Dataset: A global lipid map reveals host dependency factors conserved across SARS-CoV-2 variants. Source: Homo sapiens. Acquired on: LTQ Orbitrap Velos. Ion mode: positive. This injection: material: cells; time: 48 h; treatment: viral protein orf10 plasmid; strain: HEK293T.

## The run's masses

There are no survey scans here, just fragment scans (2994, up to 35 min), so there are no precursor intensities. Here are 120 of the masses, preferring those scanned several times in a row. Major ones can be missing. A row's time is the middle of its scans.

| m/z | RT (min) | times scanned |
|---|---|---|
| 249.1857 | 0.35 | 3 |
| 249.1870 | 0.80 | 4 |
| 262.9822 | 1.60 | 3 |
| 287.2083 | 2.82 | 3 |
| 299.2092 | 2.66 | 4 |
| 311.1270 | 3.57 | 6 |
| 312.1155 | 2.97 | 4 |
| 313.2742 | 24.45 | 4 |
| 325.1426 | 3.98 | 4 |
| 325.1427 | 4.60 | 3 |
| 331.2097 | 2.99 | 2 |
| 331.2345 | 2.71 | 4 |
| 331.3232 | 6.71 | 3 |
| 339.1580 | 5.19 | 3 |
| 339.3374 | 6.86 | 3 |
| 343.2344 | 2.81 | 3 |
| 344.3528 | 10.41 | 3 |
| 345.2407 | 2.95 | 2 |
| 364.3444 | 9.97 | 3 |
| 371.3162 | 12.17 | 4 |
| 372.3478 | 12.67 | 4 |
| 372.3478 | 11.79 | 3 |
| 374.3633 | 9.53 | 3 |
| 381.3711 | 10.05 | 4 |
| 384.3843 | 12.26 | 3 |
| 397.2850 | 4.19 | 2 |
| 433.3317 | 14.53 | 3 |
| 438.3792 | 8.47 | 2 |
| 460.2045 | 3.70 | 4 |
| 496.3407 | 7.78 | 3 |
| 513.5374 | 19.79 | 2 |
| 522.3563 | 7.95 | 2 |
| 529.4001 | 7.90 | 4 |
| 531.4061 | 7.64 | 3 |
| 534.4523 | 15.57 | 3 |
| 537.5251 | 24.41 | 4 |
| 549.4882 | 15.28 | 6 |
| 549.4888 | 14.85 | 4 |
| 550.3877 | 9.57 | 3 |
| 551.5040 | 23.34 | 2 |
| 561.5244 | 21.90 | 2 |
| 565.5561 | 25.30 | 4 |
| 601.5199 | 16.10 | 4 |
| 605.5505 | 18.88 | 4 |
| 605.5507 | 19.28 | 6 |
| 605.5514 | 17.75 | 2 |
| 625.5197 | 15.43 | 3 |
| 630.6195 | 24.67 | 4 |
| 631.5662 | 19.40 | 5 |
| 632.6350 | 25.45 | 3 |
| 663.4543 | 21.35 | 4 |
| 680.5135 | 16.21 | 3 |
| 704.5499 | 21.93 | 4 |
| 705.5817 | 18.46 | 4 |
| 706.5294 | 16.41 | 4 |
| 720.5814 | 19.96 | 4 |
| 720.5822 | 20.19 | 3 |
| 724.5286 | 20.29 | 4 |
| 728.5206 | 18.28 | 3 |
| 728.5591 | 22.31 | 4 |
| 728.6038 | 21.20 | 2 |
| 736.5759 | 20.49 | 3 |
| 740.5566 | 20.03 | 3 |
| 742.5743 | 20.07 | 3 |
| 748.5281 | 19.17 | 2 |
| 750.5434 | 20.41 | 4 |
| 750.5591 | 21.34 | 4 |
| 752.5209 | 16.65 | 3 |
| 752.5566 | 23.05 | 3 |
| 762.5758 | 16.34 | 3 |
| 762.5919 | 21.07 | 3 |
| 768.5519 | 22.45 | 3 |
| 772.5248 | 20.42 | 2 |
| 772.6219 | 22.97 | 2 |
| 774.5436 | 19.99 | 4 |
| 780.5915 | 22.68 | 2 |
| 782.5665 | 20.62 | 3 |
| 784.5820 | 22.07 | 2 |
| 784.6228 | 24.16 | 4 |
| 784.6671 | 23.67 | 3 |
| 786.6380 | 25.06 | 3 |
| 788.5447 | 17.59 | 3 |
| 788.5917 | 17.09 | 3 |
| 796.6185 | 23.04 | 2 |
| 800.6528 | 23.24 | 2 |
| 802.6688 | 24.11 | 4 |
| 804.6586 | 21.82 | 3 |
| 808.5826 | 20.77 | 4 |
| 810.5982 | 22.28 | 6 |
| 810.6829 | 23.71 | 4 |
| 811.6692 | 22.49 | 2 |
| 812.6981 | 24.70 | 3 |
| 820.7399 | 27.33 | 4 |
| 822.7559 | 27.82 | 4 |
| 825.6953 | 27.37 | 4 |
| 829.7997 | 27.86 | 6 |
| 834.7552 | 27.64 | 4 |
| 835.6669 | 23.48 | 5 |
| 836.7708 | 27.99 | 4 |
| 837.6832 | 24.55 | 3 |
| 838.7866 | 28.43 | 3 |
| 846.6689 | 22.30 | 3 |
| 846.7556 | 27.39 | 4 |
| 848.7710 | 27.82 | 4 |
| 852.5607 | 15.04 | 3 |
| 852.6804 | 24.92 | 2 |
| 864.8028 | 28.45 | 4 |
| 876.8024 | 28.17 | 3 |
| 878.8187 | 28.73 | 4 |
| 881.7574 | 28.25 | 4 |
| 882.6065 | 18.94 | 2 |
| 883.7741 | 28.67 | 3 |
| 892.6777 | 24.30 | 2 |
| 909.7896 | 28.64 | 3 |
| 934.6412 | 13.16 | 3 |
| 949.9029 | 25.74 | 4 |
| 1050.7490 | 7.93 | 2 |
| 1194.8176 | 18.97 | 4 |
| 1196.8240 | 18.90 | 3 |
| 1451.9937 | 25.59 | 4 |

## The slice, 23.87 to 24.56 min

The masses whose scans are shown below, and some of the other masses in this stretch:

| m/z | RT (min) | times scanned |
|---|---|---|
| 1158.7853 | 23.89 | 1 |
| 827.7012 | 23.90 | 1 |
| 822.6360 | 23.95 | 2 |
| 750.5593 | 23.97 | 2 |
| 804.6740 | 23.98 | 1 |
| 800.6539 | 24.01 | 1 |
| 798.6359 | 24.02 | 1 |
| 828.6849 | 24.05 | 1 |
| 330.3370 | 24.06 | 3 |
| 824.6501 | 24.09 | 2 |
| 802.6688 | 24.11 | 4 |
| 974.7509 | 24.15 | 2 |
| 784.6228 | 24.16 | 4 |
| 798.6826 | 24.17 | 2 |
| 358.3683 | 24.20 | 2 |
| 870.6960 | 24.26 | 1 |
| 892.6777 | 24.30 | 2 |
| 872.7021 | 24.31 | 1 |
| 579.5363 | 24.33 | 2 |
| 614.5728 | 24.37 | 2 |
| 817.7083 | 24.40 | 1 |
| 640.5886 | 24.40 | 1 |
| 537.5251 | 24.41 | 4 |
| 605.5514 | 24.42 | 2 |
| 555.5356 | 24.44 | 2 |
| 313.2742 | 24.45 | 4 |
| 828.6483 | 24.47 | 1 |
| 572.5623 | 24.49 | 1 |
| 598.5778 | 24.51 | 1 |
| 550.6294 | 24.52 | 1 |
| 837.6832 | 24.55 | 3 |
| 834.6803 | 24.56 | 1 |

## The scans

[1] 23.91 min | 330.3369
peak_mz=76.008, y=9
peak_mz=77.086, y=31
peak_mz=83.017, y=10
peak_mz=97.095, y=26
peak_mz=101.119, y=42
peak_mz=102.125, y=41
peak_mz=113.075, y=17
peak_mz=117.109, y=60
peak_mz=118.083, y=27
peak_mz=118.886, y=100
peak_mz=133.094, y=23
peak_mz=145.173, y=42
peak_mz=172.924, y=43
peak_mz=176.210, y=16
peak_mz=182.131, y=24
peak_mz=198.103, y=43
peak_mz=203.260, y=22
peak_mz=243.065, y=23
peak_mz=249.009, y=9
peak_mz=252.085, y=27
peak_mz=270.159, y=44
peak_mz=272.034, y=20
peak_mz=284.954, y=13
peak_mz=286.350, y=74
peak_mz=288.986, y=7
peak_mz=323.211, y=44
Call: Tentative composition C20H44NO2+. Much of the strong signal is not assigned to this ion.

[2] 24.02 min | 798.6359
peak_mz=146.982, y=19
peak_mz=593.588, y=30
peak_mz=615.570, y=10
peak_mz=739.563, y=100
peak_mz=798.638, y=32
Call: Probably PC O-36:0, C44H90NO7P, as [M+Na]+. Confidence 0.76.
Peak assignments:
  m/z 146.982 C2H5NaO4P+
  m/z 593.588 C39H77O3+
  m/z 615.570 C39H76NaO3+
  m/z 739.563 C41H81NaO7P+ loss of C3H9N
  m/z 798.638 C44H90NNaO7P+ (precursor)

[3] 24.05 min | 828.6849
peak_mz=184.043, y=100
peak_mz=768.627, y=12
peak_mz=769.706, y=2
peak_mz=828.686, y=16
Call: C48H95NO7P+; most likely C48H94NO7P as [M+H]+. No structure assigned. A better scan would help confirm this. Confidence 0.76.
Peak assignments:
  m/z 768.627 C45H87NO6P+ loss of C3H8O
  m/z 828.686 C48H95NO7P+ (precursor)

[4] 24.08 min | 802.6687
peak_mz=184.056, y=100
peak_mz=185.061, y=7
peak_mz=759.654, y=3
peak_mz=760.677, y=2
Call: Tentative composition C46H93NO7P+. A better scan would help confirm this.

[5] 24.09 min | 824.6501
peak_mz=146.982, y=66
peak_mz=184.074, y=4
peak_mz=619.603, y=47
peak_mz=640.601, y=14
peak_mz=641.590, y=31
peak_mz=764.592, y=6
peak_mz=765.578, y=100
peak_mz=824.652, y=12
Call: Tentative composition C46H92NNaO7P+. Confidence 0.64. Likely class: Glycerophospholipids.
Peak assignments:
  m/z 146.982 C2H5NaO4P+
  m/z 640.601 C41H79NNaO2+
  m/z 764.592 C43H84NNaO6P+ loss of C3H8O
  m/z 765.578 C43H83NaO7P+ loss of C3H9N
  m/z 824.652 C46H92NNaO7P+ (precursor)

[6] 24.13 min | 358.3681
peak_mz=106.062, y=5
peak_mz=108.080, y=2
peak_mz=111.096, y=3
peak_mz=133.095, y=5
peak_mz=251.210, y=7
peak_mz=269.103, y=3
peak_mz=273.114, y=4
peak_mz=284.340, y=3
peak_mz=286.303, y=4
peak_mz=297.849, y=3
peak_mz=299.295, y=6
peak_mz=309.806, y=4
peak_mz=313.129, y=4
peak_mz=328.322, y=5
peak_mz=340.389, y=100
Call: Tentative composition C22H48NO2+. Much of the strong signal is not assigned to this ion.

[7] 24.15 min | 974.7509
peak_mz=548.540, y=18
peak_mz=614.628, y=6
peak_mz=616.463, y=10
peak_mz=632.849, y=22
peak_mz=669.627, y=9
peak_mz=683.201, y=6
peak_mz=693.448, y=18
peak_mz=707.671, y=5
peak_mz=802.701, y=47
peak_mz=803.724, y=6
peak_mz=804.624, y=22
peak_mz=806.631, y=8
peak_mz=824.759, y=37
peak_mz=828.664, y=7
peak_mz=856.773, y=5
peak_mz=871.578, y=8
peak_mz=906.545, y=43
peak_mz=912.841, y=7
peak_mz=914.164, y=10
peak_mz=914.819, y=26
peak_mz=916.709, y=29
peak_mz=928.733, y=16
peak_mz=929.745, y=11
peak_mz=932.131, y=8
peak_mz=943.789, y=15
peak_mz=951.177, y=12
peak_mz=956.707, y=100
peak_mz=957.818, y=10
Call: Tentative composition C54H104NO13+. A better scan would help confirm this.

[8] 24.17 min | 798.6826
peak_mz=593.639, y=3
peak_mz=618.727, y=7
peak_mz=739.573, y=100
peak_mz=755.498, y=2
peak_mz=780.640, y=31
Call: Tentative composition C47H92NO8+. A better scan would help confirm this. Much of the strong signal is not assigned to this ion.

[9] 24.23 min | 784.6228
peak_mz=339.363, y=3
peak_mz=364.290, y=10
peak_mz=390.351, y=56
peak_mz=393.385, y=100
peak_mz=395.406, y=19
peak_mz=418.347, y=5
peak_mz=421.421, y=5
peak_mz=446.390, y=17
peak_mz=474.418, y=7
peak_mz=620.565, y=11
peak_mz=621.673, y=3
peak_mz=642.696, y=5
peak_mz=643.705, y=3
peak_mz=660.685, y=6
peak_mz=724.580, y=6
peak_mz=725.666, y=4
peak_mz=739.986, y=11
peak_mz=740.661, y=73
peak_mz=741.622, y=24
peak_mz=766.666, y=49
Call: Tentative composition C45H87NO7P+. A better scan would help confirm this. Much of the strong signal is not assigned to this ion.

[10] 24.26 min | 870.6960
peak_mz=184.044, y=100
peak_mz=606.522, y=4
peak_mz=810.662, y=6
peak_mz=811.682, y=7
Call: Tentative composition C50H97NO8P+.

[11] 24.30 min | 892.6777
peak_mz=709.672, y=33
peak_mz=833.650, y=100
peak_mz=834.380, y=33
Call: The ion is C50H96NNaO8P+. A better scan would help confirm this.

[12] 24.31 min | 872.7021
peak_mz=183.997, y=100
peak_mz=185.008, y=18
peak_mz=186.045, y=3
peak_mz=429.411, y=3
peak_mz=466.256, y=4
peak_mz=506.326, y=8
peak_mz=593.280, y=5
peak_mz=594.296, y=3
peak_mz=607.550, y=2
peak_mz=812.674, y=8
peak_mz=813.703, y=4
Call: Tentative composition C50H97NO8P+. The selected precursor is its M+2 isotope peak.

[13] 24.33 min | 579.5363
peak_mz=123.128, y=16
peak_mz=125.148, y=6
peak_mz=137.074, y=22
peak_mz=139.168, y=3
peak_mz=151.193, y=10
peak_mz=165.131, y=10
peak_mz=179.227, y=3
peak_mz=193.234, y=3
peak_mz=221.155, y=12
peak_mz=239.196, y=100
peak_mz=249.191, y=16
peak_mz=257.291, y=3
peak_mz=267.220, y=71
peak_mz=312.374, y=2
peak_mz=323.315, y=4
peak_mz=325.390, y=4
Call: The ion is C37H71O4+. A better scan would help confirm this. Much of the strong signal is not assigned to this ion.

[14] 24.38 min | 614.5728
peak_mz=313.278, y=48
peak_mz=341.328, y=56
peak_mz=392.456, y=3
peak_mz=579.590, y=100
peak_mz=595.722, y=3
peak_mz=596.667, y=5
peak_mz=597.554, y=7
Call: Tentative composition C37H76NO5+.

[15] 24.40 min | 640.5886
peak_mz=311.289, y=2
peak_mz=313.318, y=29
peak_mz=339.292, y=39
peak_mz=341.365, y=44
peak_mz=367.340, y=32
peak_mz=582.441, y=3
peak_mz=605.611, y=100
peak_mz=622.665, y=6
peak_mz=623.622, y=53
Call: Tentative composition C39H78NO5+. Much of the strong signal is not assigned to this ion.

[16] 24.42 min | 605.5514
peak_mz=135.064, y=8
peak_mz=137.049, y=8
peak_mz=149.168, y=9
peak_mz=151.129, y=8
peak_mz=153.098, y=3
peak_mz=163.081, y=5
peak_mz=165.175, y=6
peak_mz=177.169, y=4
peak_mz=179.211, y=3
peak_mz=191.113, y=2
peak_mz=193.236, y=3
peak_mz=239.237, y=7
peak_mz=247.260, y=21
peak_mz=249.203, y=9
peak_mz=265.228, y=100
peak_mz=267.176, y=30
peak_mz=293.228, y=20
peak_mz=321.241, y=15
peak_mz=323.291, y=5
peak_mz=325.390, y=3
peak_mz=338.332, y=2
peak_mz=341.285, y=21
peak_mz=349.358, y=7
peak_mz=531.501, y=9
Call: The ion is C39H73O4+. A better scan would help confirm this.

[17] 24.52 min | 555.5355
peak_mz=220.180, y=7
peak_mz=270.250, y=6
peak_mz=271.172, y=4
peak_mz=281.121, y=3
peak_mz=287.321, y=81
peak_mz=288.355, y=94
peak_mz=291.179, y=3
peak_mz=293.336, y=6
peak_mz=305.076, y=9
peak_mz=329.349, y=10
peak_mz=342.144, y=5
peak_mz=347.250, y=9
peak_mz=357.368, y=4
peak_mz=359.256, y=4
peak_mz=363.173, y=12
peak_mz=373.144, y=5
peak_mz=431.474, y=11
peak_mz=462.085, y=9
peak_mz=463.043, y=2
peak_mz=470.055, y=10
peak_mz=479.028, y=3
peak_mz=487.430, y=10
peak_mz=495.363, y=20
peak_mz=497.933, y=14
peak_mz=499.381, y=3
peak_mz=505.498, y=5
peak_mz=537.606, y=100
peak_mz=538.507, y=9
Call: Tentative composition C35H71O4+. This ion alone may not settle the call. Much of the strong signal is not assigned to this ion.

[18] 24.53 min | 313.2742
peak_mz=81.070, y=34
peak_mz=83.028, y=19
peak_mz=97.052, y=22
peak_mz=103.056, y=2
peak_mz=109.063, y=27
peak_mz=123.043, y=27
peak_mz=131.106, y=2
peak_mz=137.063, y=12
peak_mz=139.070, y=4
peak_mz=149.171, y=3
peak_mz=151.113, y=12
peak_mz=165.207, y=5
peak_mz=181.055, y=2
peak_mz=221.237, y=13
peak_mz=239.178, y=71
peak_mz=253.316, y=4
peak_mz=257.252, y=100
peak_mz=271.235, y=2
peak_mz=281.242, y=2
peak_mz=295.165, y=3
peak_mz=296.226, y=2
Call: The ion is C19H37O3+. A better scan would help confirm this. Much of the strong signal is not assigned to this ion.

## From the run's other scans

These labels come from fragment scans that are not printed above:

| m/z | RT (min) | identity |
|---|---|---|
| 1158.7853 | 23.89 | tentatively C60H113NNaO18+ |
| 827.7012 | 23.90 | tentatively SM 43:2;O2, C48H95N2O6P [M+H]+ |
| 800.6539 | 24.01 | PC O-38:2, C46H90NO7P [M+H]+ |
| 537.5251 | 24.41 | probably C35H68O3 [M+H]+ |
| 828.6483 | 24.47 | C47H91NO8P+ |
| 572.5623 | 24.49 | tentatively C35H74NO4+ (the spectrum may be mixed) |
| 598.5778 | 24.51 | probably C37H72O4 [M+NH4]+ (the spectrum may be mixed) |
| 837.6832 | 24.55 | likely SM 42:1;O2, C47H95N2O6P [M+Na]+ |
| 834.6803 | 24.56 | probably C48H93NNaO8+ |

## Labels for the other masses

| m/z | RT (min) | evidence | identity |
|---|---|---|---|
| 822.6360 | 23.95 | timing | probably [M+Na]+ of the molecule that gives 800.6539 (PC O-38:2) |
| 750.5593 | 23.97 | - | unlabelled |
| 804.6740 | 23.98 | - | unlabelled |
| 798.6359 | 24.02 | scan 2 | likely PC O-36:0, C44H90NO7P [M+Na]+ |
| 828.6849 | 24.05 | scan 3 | probably C48H94NO7P [M+H]+ |
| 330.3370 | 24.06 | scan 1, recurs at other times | tentatively C20H44NO2+ (the spectrum may be mixed) (perhaps background, or a peak's tail) |
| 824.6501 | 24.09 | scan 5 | tentatively C46H92NNaO7P+ |
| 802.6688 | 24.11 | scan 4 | tentatively C46H93NO7P+ |
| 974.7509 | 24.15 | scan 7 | tentatively C54H104NO13+ |
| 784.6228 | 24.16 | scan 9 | tentatively C45H87NO7P+ (the spectrum may be mixed) |
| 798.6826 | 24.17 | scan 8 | tentatively C47H92NO8+ (the spectrum may be mixed) |
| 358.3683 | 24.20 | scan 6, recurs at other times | tentatively C22H48NO2+ (the spectrum may be mixed) (perhaps background, or a peak's tail) |
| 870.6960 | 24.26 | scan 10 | tentatively C50H97NO8P+ |
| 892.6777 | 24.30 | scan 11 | probably C50H96NNaO8P+ |
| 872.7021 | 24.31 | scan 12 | perhaps an isotope peak of C50H97NO8P+ |
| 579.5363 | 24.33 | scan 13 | probably C37H71O4+ (the spectrum may be mixed) |
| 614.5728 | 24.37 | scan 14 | tentatively C37H76NO5+ |
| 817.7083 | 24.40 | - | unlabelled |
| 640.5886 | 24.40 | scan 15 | tentatively C39H78NO5+ (the spectrum may be mixed) |
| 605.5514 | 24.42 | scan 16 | probably C39H73O4+ |
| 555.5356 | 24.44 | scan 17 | tentatively C35H71O4+ (the spectrum may be mixed) |
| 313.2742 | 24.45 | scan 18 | probably C19H37O3+ (the spectrum may be mixed) |
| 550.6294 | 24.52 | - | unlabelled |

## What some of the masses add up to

- At 24.01 min, 2 masses probably come from one molecule, PC O-38:2 (C46H90NO7P): 800.6539 [M+H]+ and 822.6360 [M+Na]+.